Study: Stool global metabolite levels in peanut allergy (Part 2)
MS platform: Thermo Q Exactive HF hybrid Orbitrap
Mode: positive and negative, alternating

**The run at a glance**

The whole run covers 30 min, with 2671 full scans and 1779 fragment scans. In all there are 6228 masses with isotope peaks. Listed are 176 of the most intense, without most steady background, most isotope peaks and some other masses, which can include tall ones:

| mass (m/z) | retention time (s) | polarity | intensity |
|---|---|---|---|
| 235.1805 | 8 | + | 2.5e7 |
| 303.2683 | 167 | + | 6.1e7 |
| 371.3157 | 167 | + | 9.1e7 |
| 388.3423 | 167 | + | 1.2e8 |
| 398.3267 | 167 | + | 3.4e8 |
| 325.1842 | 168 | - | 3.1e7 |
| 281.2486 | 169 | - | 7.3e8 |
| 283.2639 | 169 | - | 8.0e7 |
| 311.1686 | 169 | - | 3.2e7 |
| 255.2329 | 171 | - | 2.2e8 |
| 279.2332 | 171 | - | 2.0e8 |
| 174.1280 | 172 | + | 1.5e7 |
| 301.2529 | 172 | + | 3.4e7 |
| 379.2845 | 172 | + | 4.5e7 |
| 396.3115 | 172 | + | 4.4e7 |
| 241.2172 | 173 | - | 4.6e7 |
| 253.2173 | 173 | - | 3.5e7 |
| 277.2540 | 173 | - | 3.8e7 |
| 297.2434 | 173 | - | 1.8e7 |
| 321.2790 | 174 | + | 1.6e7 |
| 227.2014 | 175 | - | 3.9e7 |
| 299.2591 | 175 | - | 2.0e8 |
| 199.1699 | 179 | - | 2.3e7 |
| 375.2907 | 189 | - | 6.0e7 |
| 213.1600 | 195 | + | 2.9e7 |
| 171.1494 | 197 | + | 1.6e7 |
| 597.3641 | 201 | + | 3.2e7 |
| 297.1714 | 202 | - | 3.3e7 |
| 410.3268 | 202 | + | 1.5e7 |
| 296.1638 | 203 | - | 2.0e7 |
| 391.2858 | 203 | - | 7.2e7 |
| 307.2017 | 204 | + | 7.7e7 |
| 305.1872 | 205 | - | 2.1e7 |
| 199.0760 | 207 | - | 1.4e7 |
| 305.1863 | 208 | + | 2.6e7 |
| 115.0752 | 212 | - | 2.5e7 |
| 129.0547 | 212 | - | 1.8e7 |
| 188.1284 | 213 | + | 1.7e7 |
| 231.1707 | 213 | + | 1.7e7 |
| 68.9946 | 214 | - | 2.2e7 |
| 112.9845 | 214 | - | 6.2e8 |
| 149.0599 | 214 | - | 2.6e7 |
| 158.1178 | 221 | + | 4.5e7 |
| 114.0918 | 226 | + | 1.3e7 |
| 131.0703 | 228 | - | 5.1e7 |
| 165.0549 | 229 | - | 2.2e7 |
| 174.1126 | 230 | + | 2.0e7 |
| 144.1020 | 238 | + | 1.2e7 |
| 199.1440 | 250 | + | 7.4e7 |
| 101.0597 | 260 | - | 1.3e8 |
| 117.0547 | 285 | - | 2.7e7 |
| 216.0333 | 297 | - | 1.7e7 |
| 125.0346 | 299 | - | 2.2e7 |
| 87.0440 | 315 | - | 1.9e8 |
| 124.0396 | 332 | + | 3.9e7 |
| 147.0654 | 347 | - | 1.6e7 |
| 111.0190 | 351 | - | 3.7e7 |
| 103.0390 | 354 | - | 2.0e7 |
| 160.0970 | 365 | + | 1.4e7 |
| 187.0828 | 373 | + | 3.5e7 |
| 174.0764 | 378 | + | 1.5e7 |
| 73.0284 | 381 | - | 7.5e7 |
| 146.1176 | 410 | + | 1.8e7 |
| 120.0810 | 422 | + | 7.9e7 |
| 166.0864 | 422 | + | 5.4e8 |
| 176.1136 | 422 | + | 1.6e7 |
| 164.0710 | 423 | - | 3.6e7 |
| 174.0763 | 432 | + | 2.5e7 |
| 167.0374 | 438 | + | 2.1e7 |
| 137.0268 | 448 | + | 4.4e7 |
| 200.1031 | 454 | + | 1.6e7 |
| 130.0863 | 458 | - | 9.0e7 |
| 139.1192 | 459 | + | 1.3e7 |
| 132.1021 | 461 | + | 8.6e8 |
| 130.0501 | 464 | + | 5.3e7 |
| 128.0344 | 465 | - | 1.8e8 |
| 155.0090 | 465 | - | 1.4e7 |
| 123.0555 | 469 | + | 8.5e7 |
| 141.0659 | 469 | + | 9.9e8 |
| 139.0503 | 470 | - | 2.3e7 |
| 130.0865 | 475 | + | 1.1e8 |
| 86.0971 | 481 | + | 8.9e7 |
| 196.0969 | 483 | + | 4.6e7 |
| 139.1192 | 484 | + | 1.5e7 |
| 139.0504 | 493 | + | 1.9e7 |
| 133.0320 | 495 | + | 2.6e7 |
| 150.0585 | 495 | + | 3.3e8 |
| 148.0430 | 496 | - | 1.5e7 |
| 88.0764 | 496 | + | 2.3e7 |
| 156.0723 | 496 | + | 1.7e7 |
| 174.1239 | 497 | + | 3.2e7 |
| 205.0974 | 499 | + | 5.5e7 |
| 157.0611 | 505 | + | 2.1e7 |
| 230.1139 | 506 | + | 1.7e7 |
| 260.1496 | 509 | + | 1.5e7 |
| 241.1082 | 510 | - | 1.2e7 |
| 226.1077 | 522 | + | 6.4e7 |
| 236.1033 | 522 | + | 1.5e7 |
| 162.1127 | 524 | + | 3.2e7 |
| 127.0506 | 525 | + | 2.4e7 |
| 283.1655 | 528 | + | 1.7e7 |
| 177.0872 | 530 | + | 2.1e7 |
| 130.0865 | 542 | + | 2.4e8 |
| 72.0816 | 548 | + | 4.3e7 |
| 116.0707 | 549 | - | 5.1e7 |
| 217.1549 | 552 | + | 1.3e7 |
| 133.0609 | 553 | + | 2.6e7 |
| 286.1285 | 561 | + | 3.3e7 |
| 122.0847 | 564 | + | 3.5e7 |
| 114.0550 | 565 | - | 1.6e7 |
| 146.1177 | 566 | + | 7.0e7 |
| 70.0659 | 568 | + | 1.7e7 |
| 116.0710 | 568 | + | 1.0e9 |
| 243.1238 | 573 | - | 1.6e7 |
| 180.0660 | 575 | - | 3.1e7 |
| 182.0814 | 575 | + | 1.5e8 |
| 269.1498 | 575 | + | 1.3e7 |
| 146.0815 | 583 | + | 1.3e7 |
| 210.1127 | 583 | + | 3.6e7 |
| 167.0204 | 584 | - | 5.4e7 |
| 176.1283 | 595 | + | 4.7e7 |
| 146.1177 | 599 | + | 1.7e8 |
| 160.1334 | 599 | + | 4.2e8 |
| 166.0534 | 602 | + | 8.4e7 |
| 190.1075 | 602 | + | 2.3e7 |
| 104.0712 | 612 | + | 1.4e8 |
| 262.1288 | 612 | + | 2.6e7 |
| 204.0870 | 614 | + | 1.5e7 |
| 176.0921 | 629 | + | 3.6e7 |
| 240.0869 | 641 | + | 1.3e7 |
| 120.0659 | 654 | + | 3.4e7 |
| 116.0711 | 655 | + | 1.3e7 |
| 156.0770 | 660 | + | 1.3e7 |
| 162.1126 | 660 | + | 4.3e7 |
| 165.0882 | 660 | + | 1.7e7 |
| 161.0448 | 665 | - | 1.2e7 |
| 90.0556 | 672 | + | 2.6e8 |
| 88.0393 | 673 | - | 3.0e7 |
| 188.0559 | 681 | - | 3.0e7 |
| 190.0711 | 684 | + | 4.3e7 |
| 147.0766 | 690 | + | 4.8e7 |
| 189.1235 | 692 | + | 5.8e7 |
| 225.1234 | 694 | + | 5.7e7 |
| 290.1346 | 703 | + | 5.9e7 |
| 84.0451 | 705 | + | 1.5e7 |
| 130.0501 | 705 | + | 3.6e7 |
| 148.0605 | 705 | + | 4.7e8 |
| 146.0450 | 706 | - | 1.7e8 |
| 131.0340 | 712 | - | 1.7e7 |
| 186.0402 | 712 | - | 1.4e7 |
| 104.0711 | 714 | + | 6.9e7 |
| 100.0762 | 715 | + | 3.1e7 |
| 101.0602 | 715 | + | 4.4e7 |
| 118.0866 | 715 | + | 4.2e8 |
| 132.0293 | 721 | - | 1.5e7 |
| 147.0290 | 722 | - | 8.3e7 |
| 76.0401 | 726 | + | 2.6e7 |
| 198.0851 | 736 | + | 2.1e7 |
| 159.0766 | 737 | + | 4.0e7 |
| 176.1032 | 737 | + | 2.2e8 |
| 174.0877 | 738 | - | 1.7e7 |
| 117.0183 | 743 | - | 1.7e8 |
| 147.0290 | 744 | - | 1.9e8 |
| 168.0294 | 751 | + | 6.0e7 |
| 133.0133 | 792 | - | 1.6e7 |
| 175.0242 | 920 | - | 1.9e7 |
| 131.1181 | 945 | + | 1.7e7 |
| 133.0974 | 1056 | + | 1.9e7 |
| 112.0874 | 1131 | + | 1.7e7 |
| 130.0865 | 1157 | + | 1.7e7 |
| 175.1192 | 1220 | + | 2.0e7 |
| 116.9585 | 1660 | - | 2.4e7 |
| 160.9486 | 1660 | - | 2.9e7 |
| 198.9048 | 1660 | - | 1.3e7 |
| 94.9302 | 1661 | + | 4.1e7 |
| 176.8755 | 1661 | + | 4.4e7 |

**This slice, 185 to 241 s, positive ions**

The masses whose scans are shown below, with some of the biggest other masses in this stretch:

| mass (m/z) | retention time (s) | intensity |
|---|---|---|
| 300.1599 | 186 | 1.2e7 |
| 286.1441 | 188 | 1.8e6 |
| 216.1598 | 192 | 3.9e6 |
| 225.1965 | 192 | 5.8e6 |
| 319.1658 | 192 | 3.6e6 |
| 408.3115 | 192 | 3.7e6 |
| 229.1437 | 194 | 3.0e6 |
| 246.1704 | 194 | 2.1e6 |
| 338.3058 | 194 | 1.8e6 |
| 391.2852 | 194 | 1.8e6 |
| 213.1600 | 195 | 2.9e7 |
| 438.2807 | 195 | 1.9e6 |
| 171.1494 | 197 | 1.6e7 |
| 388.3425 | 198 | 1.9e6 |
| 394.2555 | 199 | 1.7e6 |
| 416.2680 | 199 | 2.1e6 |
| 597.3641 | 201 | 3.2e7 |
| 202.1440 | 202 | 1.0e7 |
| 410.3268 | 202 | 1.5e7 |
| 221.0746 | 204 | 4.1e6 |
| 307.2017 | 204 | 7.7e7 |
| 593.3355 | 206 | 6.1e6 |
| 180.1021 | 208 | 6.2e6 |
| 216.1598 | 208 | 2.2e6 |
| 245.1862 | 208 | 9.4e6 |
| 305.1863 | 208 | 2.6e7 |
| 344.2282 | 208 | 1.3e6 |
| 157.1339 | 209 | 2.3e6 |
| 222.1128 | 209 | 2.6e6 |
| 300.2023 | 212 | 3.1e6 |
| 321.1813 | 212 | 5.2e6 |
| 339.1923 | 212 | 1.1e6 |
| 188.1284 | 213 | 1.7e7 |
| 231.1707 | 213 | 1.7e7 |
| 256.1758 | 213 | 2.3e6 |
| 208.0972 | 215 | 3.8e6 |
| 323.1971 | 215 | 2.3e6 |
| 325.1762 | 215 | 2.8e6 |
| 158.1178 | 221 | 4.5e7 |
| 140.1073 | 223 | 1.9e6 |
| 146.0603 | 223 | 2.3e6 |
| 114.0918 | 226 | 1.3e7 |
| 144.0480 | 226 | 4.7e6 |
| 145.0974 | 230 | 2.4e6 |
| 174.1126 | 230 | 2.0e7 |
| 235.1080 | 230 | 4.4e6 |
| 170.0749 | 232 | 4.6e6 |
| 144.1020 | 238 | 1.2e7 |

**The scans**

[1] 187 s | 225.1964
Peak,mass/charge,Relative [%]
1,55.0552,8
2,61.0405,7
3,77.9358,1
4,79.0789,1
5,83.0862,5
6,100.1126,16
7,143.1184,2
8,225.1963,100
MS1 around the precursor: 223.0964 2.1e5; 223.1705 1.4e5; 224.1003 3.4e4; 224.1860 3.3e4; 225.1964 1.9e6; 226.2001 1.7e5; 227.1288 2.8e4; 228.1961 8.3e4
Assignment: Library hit: Dicyclohexylurea; C13H24N2O; [M+H]+; C1CCCC(NC(=O)NC2CCCCC2)C1. No standard was run, so an isomer is possible. Belongs to Organic acids and derivatives / Organic carbonic acids and derivatives.
Peaks:
55.0552 = C4H7+ (C9H18N2O lost)
83.0862 = C6H11+ (C7H14N2O lost)
100.1126 = C6H14N+ (C7H11NO lost)
143.1184 = C7H15N2O+ (C6H10 lost)
225.1963 = C13H25N2O+ (precursor)

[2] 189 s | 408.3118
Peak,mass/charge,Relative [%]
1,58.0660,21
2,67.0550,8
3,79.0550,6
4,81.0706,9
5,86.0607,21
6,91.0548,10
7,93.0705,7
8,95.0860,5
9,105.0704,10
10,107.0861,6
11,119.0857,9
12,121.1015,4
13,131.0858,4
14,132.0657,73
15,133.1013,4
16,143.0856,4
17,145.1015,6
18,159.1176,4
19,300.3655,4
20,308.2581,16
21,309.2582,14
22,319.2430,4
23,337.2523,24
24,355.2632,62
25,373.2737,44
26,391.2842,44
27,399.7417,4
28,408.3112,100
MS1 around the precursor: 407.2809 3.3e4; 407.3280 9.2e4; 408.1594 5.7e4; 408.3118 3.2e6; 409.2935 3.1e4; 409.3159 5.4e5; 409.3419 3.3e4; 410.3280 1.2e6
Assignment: Composition C24H42NO4+; not identified further. Class: Steroids and steroid derivatives.
Peaks:
67.0550 = C5H7+
79.0550 = C6H7+
81.0706 = C6H9+
91.0548 = C7H7+
93.0705 = C7H9+
95.0860 = C7H11+
105.0704 = C8H9+
107.0861 = C8H11+
119.0857 = C9H11+
121.1015 = C9H13+
131.0858 = C10H11+
133.1013 = C10H13+
143.0856 = C11H11+
145.1015 = C11H13+
159.1176 = C12H15+
308.2581 = C19H34NO2+ (C5H8O2 lost)
309.2582 = C23H33+
319.2430 = C24H31+
337.2523 = C24H33O+
355.2632 = C24H35O2+ (2 H2O + NH3 lost)
373.2737 = C24H37O3+ (H2O + NH3 lost)
391.2842 = C24H39O4+ (NH3 lost)
408.3112 = C24H42NO4+ (precursor)

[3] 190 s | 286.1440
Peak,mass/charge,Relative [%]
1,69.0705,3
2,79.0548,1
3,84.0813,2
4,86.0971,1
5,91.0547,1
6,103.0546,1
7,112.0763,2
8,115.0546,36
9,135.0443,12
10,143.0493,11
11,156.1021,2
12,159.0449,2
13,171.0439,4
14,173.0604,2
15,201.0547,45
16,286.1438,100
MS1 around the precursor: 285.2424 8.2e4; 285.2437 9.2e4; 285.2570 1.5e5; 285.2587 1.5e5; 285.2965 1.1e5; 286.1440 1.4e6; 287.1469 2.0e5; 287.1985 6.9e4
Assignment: [M+H]+, C17H19NO3, O=C(C=CC=Cc1ccc2c(c1)OCO2)N1CCCCC1, Piperine [level 2] No standard was run, so an isomer is possible.
Peaks:
69.0705 = C5H9+
79.0548 = C6H7+
84.0813 = C5H10N+ tetrahydropyridinium (piperidine type)
86.0971 = C5H12N+
103.0546 = C8H7+ (C9H13NO3 lost)
112.0763 = C6H10NO+ (C11H10O2 lost)
115.0546 = C9H7+ (C8H13NO3 lost)
135.0443 = C8H7O2+ (C9H13NO lost)
143.0493 = C10H7O+ (C7H13NO2 lost)
159.0449 = C10H7O2+ (C7H13NO lost)
171.0439 = C11H7O2+ (C6H13NO lost)
173.0604 = C11H9O2+ (C6H11NO lost)
201.0547 = C12H9O3+ (C5H11N lost)
286.1438 = C17H20NO3+ (precursor)

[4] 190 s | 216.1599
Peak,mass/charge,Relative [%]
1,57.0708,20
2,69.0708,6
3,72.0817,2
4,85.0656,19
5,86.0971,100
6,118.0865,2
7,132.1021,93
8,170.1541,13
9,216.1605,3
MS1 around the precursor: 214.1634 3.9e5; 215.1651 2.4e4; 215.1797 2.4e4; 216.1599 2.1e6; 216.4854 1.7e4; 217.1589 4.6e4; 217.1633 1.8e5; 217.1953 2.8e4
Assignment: Likely formula C11H21NO3 ([M+H]+, ion C11H22NO3+). Class: Carboxylic acids and derivatives.
Peaks:
57.0708 = C4H9+ (C7H13NO3 lost)
69.0708 = C5H9+ (C6H13NO3 lost)
85.0656 = C5H9O+ (C6H13NO2 lost)
86.0971 = C5H12N+ (C6H10O3 lost)
132.1021 = C6H14NO2+ (C5H8O lost)
170.1541 = C10H20NO+ (CH2O2 lost)
216.1605 = C11H22NO3+ (precursor)

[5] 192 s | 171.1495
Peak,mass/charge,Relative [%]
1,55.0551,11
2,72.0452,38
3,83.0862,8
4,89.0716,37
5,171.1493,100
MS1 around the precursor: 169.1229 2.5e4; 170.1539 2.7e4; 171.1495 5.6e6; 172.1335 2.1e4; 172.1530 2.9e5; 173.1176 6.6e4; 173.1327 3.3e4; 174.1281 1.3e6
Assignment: Likely formula C9H18N2O ([M+H]+, ion C9H19N2O+).
Chance of each structure for C9H18N2O [M+H]+:
3-Cyclohexyl-1,1-dimethylurea, CN(C)C(=O)NC1CCCCC1 28%
something else 72%
Peaks:
55.0551 = C4H7+ (C5H12N2O lost)
72.0452 = C3H6NO+ (C6H13N lost)
83.0862 = C6H11+ (C3H8N2O lost)
89.0716 = C3H9N2O+ (C6H10 lost)
171.1493 = C9H19N2O+ (precursor)

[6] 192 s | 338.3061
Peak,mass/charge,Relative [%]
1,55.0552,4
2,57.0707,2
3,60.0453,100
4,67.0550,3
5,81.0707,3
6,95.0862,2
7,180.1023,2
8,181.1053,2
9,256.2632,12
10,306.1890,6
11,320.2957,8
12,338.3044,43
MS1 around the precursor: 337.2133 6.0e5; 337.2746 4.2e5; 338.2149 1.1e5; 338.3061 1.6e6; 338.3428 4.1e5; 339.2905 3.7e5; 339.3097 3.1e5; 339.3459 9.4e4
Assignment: Composition C21H40NO2+; not identified further.
Peaks:
55.0552 = C4H7+
60.0453 = C2H6NO+
256.2632 = C16H34NO+ (C5H6O lost)
320.2957 = C21H38NO+ (H2O lost)
338.3044 = C21H40NO2+ (precursor)

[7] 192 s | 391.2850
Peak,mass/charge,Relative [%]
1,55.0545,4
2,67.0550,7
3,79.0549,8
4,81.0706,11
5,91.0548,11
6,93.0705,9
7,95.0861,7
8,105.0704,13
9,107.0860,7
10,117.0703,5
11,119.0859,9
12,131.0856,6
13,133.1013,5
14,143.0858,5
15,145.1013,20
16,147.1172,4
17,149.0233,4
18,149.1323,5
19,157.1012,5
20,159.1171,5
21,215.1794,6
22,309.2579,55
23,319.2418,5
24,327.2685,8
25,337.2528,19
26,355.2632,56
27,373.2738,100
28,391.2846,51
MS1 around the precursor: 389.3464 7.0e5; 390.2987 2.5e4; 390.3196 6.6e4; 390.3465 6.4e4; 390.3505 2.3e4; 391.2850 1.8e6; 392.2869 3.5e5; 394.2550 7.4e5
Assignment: Elutes with scan 2, whose fragments include this mass, so it may be a piece broken off in the ion source. Without that clue: Level 2: 12-Ketolithocholic acid | C24H38O4 | [M+H]+ | CC(CCC(=O)O)C1CCC2C3CCC4CC(O)CCC4(C)C3CC(=O)C12C.
Peaks:
79.0549 = C6H7+
81.0706 = C6H9+
91.0548 = C7H7+
93.0705 = C7H9+
95.0861 = C7H11+
105.0704 = C8H9+
107.0860 = C8H11+
117.0703 = C9H9+
119.0859 = C9H11+
131.0856 = C10H11+
133.1013 = C10H13+
143.0858 = C11H11+
145.1013 = C11H13+
147.1172 = C11H15+
149.1323 = C11H17+
157.1012 = C12H13+
159.1171 = C12H15+
215.1794 = C16H23+ (C8H16O4 lost)
309.2579 = C23H33+
319.2418 = C24H31+
327.2685 = C23H35O+ (CH2O2 + H2O lost)
337.2528 = C24H33O+ (3 H2O lost)
355.2632 = C24H35O2+ (2 H2O lost)
373.2738 = C24H37O3+ (H2O lost)
391.2846 = C24H39O4+ (precursor)

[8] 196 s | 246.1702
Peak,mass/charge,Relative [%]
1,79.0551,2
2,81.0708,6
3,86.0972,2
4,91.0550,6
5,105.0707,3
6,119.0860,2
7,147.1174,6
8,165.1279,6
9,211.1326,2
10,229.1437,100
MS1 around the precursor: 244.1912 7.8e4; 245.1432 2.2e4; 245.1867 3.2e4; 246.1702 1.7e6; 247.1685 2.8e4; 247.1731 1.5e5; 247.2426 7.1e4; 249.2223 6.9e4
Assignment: Composition C12H24NO4+; not identified further.
Peaks:
81.0708 = C6H9+ (C6H15NO4 lost)
91.0550 = C7H7+
147.1174 = C11H15+
165.1279 = C11H17O+
229.1437 = C12H21O4+ (NH3 lost)

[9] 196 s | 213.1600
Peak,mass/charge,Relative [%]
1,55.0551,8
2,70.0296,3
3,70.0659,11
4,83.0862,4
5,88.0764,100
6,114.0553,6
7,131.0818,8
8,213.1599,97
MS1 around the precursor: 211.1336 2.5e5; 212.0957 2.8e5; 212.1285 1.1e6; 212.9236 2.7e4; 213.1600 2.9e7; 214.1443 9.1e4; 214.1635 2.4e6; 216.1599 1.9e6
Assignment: Composition C11H21N2O2+; not identified further. Class: Oxazinanes.
Peaks:
55.0551 = C4H7+ (C7H14N2O2 lost)
70.0659 = C4H8N+ (C7H13NO2 lost)
88.0764 = C4H10NO+ (C7H11NO lost)
114.0553 = C5H8NO2+ (C6H13N lost)
131.0818 = C5H11N2O2+ (C6H10 lost)
213.1599 = C11H21N2O2+ (precursor)

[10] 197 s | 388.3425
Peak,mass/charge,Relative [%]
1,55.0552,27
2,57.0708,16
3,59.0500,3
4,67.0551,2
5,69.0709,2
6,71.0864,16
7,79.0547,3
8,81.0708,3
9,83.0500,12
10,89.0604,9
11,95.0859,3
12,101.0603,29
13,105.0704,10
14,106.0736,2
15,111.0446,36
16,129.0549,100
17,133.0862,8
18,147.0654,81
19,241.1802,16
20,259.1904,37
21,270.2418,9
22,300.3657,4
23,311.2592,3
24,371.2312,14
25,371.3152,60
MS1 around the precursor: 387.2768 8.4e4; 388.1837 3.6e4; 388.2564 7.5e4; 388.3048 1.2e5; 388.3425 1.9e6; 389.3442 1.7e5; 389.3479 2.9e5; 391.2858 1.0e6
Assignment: Composition C22H46NO4+; not identified further. Class: Fatty Acyls.
Peaks:
55.0552 = C4H7+
57.0708 = C4H9+
71.0864 = C5H11+
83.0500 = C5H7O+
101.0603 = C5H9O2+
105.0704 = C8H9+
111.0446 = C6H7O2+
129.0549 = C6H9O3+
147.0654 = C6H11O4+
259.1904 = C14H27O4+ (C8H19N lost)
270.2418 = C16H32NO2+ (C6H14O2 lost)
371.3152 = C22H43O4+ (NH3 lost)

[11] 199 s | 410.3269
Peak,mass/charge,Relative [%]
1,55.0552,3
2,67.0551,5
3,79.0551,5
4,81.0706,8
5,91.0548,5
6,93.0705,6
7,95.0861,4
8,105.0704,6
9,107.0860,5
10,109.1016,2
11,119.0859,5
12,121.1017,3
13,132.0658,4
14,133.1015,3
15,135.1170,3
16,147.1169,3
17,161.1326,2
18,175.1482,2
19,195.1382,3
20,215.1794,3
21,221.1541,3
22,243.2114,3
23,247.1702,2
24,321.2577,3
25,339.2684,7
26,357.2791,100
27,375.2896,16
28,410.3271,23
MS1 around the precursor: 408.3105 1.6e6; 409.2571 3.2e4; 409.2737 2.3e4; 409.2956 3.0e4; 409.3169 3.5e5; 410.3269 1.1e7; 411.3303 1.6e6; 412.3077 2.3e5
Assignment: Neutral formula C24H40O4 ([M+NH4]+); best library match ChenoDeoxyCholic acid, SMILES C1CC2(C)C(C(C)CCC(=O)O)CCC2C2C(O)CC3CC(O)CCC3(C)C12. Ambiguous: Deoxycholic acid (CC(CCC(=O)O)C1CCC2C3CCC4CC(O)CCC4(C)C3CC(O)C12C) fits too. Class: Lipids and lipid-like molecules / Steroids and steroid derivatives.
Peaks:
67.0551 = C5H7+
79.0551 = C6H7+
81.0706 = C6H9+
91.0548 = C7H7+
93.0705 = C7H9+
95.0861 = C7H11+
105.0704 = C8H9+
107.0860 = C8H11+
109.1016 = C8H13+
119.0859 = C9H11+
121.1017 = C9H13+
133.1015 = C10H13+
135.1170 = C10H15+
147.1169 = C11H15+
161.1326 = C12H17+
175.1482 = C13H19+
195.1382 = C12H19O2+
215.1794 = C16H23+
221.1541 = C14H21O2+ (C10H23NO2 lost)
321.2577 = C24H33+
339.2684 = C24H35O+
357.2791 = C24H37O2+ (2 H2O + NH3 lost)
375.2896 = C24H39O3+ (H2O + NH3 lost)
410.3271 = C24H44NO4+ (precursor)

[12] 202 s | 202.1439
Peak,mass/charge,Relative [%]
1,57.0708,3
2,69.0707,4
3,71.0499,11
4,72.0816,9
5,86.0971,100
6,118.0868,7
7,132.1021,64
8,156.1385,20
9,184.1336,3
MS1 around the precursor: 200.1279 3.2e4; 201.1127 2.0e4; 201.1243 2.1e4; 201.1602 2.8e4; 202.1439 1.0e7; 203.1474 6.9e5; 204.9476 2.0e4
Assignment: Likely formula C10H19NO3 ([M+H]+, ion C10H20NO3+). Class: Carboxylic acids and derivatives.
Peaks:
69.0707 = C5H9+ (C5H11NO3 lost)
71.0499 = C4H7O+ (C6H13NO2 lost)
72.0816 = C4H10N+ (C6H10O3 lost)
86.0971 = C5H12N+ (C5H8O3 lost)
118.0868 = C5H12NO2+ (C5H8O lost)
132.1021 = C6H14NO2+ (C4H6O lost)
156.1385 = C9H18NO+ (CH2O2 lost)

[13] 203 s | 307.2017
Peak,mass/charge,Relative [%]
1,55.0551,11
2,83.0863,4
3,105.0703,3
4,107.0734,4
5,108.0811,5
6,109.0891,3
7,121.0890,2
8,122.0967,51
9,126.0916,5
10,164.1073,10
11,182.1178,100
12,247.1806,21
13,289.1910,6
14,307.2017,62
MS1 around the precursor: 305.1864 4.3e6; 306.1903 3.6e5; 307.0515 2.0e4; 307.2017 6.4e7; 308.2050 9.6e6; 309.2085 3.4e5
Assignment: Tentative composition C17H27N2O3+.
Peaks:
55.0551 = C4H7+
83.0863 = C6H11+
108.0811 = C7H10N+ (C10H17NO3 lost)
122.0967 = C8H12N+ (C9H15NO3 lost)
126.0916 = C7H12NO+ (C10H15NO2 lost)
164.1073 = C10H14NO+ (C7H13NO2 lost)
182.1178 = C10H16NO2+ (C7H11NO lost)
247.1806 = C15H23N2O+ (C2H4O2 lost)
289.1910 = C17H25N2O2+ (H2O lost)
307.2017 = C17H27N2O3+ (precursor)

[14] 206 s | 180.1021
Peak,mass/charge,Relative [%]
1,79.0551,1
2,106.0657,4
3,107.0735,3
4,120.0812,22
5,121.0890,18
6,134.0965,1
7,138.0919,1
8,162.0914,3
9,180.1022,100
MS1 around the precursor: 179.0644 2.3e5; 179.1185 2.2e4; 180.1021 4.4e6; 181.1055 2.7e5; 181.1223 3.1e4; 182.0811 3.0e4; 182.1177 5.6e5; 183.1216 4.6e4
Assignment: Composition C10H14NO2+; not identified further.
Peaks:
106.0657 = C7H8N+ (C3H6O2 lost)
107.0735 = C7H9N+•
120.0812 = C8H10N+ (C2H4O2 lost)
121.0890 = C8H11N+•
138.0919 = C8H12NO+ (C2H2O lost)
162.0914 = C10H12NO+ (H2O lost)
180.1022 = C10H14NO2+ (precursor)

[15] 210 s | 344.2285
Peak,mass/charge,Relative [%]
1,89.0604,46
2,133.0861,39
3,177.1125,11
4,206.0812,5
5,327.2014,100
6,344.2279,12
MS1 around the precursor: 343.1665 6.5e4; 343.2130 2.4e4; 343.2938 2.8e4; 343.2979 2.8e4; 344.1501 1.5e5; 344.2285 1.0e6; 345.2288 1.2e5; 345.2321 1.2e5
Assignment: C14H30O8, seen as [M+NH4]+; assigned to heptaethylene glycol, OCCOCCOCCOCCOCCOCCOCCO. Class: Organooxygen compounds.
Chance of each structure for C14H30O8 [M+NH4]+:
heptaethylene glycol, OCCOCCOCCOCCOCCOCCOCCO 93%
something else 7%
Peaks:
89.0604 = C4H9O2+
133.0861 = C6H13O3+
177.1125 = C8H17O4+
327.2014 = C14H31O8+ (NH3 lost)
344.2279 = C14H34NO8+ (precursor)

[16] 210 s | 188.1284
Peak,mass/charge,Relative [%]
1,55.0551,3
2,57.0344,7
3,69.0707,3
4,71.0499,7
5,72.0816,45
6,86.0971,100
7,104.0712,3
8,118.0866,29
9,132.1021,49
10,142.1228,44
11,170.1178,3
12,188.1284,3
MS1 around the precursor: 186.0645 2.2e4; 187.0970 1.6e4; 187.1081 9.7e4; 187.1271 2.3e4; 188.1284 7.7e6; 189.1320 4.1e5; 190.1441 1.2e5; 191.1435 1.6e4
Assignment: Likely formula C9H17NO3 ([M+H]+, ion C9H18NO3+). Class: Carboxylic acids and derivatives.
Peaks:
57.0344 = C3H5O+ (C6H13NO2 lost)
71.0499 = C4H7O+ (C5H11NO2 lost)
72.0816 = C4H10N+ (C5H8O3 lost)
86.0971 = C5H12N+ (C4H6O3 lost)
118.0866 = C5H12NO2+ (C4H6O lost)
132.1021 = C6H14NO2+ (C3H4O lost)
142.1228 = C8H16NO+ (CH2O2 lost)
188.1284 = C9H18NO3+ (precursor)

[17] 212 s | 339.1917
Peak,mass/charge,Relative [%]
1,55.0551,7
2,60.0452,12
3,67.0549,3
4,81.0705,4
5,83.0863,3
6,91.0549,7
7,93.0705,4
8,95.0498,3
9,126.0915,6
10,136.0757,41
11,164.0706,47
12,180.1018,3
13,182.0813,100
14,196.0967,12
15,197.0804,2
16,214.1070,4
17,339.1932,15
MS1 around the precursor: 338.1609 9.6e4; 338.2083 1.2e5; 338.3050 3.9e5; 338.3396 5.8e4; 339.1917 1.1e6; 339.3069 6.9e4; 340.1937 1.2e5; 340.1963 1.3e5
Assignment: Composition C17H27N2O5+; not identified further. This ion alone may not settle the call.
Peaks:
55.0551 = C4H7+
60.0452 = C2H6NO+
91.0549 = C7H7+
93.0705 = C7H9+
126.0915 = C7H12NO+
136.0757 = C8H10NO+
164.0706 = C9H10NO2+ (C8H17NO3 lost)
182.0813 = C9H12NO3+ (C8H15NO2 lost)
196.0967 = C10H14NO3+ (C7H13NO2 lost)
214.1070 = C10H16NO4+ (C7H11NO lost)
339.1932 = C17H27N2O5+ (precursor)

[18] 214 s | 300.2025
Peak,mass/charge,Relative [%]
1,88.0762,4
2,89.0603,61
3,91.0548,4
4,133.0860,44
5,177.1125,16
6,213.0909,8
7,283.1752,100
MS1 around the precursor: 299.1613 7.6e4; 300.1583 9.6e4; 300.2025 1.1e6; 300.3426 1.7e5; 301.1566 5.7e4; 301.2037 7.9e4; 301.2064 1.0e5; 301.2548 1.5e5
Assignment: C12H26O7, seen as [M+NH4]+; assigned to Hexaethylene glycol, OCCOCCOCCOCCOCCOCCO. Class: Organooxygen compounds.
Chance of each structure for C12H26O7 [M+NH4]+:
Hexaethylene glycol, OCCOCCOCCOCCOCCOCCO 92%
something else 8%
Peaks:
89.0603 = C4H9O2+
91.0548 = C7H7+
133.0860 = C6H13O3+
283.1752 = C12H27O7+ (NH3 lost)

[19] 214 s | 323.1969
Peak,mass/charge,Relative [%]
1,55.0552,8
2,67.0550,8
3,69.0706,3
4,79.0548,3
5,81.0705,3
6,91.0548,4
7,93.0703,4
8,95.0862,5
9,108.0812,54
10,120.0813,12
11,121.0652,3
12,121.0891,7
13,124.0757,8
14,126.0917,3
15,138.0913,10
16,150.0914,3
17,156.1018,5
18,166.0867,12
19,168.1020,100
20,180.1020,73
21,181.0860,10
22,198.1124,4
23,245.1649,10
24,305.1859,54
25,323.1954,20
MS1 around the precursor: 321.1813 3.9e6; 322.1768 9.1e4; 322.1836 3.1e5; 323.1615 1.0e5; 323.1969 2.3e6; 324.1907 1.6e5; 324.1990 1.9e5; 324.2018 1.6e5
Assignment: Tentative composition C17H27N2O4+.
Peaks:
55.0552 = C4H7+
67.0550 = C5H7+
95.0862 = C7H11+
108.0812 = C7H10N+
120.0813 = C8H10N+
124.0757 = C7H10NO+ (C10H17NO3 lost)
138.0913 = C8H12NO+ (C9H15NO3 lost)
156.1018 = C8H14NO2+ (C9H13NO2 lost)
166.0867 = C9H12NO2+ (C8H15NO2 lost)
168.1020 = C9H14NO2+ (C8H13NO2 lost)
180.1020 = C10H14NO2+ (C7H13NO2 lost)
181.0860 = C10H13O3+ (C7H14N2O lost)
198.1124 = C10H16NO3+ (C7H11NO lost)
245.1649 = C15H21N2O+ (C2H6O3 lost)
305.1859 = C17H25N2O3+ (H2O lost)
323.1954 = C17H27N2O4+ (precursor)

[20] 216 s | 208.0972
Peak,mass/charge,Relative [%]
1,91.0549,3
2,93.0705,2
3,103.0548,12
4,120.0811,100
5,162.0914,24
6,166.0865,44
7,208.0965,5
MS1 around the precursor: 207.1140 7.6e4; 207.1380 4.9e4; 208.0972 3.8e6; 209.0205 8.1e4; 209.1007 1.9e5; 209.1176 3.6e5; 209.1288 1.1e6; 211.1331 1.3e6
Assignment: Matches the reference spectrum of N-acetylphenylalanine. Formula C11H13NO3, ion [M+H]+, structure CC(=O)NC(Cc1ccccc1)C(=O)O. Belongs to Organic acids and derivatives / Carboxylic acids and derivatives.
Peaks:
91.0549 = C7H7+ benzyl/tropylium
93.0705 = C7H9+ (C4H5NO3 lost)
103.0548 = C8H7+ (C3H7NO3 lost)
120.0811 = C8H10N+ phenylalanine immonium
162.0914 = C10H12NO+ (CH2O2 lost)
166.0865 = C9H12NO2+ (C2H2O lost)
208.0965 = C11H14NO3+ (precursor)

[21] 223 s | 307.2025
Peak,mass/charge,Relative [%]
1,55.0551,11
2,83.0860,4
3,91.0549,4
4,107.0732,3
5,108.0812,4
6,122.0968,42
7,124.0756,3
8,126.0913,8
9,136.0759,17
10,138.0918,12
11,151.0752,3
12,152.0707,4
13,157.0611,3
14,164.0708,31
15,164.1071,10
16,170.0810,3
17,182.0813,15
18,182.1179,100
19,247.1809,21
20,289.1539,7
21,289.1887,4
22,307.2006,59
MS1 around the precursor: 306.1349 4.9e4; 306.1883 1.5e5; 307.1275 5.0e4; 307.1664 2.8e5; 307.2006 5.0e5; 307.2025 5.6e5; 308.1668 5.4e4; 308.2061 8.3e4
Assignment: Likely formula C17H26N2O3 ([M+H]+, ion C17H27N2O3+). The spectrum may be mixed.
Peaks:
55.0551 = C4H7+
83.0860 = C6H11+
108.0812 = C7H10N+ (C10H17NO3 lost)
122.0968 = C8H12N+ (C9H15NO3 lost)
126.0913 = C7H12NO+ (C10H15NO2 lost)
136.0759 = C8H10NO+ (C9H17NO2 lost)
138.0918 = C8H12NO+ (C9H15NO2 lost)
164.0708 = C9H10NO2+ (C8H17NO lost)
164.1071 = C10H14NO+ (C7H13NO2 lost)
182.0813 = C9H12NO3+ (C8H15N lost)
182.1179 = C10H16NO2+ (C7H11NO lost)
247.1809 = C15H23N2O+ (C2H4O2 lost)
307.2006 = C17H27N2O3+ (precursor)

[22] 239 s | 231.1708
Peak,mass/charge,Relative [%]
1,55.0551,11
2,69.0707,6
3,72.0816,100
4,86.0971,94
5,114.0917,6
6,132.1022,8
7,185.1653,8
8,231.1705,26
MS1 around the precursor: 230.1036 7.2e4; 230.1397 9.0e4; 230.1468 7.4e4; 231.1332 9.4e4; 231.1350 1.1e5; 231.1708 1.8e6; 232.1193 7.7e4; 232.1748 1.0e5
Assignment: Level 3: C11H22N2O3 | [M+H]+ | ValylIsoleucine or isomer | O=C(NC(C(=O)O)C(C)CC)C(N)C(C)C The isomer Leucylvaline (CC(C)CC(N)C(=O)NC(C(=O)O)C(C)C) fits about as well.
Peaks:
55.0551 = C4H7+ (C7H16N2O3 lost)
72.0816 = C4H10N+ (C7H13NO3 lost)
86.0971 = C5H12N+ (C6H11NO3 lost)
132.1022 = C6H14NO2+ (C5H9NO lost)
185.1653 = C10H21N2O+ (CH2O2 lost)
231.1705 = C11H23N2O3+ (precursor)

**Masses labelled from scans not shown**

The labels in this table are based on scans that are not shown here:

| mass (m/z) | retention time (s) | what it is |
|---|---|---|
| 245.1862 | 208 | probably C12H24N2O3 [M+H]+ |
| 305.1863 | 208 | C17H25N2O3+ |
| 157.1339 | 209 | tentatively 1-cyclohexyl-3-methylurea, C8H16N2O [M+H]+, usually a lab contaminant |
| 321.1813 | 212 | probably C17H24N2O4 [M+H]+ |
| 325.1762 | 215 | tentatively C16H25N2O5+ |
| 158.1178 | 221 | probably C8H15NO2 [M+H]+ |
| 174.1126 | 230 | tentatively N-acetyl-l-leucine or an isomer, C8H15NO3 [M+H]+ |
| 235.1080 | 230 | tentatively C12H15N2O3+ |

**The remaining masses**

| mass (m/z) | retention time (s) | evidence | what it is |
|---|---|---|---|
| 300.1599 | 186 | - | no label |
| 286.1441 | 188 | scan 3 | putatively Piperine, C17H19NO3 [M+H]+ |
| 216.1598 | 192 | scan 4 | probably C11H21NO3 [M+H]+ |
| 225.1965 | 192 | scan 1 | putatively Dicyclohexylurea, C13H24N2O [M+H]+, usually a lab contaminant |
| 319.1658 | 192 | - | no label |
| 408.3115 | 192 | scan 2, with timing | probably [M+NH4]+ of the molecule that gives 391.2852 (putatively 12-Ketolithocholic acid) |
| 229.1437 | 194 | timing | probably an in-source fragment of the molecule that gives 246.1704 (C12H24NO4+) |
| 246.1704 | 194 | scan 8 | C12H24NO4+ |
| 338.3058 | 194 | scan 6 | C21H40NO2+ |
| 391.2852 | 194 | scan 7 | putatively 12-Ketolithocholic acid, C24H38O4 [M+H]+ |
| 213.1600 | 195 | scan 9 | C11H21N2O2+ |
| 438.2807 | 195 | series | likely a PEG-type polymer or detergent, one of a series 44.026 Da apart in neutral mass |
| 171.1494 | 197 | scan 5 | probably C9H18N2O [M+H]+ |
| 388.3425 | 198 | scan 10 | C22H46NO4+ |
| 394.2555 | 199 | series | likely a PEG-type polymer or detergent, one of a series 44.026 Da apart in neutral mass |
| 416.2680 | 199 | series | likely a PEG-type polymer or detergent, one of a series 44.026 Da apart in neutral mass |
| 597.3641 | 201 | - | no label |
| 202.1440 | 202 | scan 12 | probably C10H19NO3 [M+H]+ |
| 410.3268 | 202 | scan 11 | putatively ChenoDeoxyCholic acid or an isomer, C24H40O4 [M+NH4]+ |
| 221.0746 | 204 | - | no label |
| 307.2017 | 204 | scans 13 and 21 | probably C17H26N2O3 [M+H]+ (the spectrum may be mixed) |
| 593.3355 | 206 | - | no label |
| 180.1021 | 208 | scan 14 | C10H14NO2+ |
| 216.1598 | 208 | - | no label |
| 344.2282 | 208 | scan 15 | heptaethylene glycol, C14H30O8 [M+NH4]+, usually a lab contaminant |
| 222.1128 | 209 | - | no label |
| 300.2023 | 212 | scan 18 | Hexaethylene glycol, C12H26O7 [M+NH4]+, usually a lab contaminant |
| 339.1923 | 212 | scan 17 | probably C17H27N2O5+ |
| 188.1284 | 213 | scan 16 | probably C9H17NO3 [M+H]+ |
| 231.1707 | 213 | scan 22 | tentatively ValylIsoleucine or an isomer, C11H22N2O3 [M+H]+ |
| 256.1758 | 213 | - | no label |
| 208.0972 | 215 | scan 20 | putatively N-acetylphenylalanine, C11H13NO3 [M+H]+ |
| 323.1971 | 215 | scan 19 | tentatively C17H27N2O4+ |
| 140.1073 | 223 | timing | probably [M+H-H2O]+ of the molecule that gives 158.1178 (C8H15NO2) |
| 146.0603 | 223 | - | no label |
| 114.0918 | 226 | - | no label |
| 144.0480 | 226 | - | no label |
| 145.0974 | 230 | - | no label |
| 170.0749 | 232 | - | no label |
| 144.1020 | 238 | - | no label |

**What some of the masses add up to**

- At 194 s, 2 masses probably come from one molecule, putatively 12-Ketolithocholic acid (C24H38O4): 391.2852 [M+H]+ and 408.3115 [M+NH4]+.
- At 221 s, 2 masses probably come from one molecule, C8H15NO2: 158.1178 [M+H]+ and 140.1073 [M+H-H2O]+.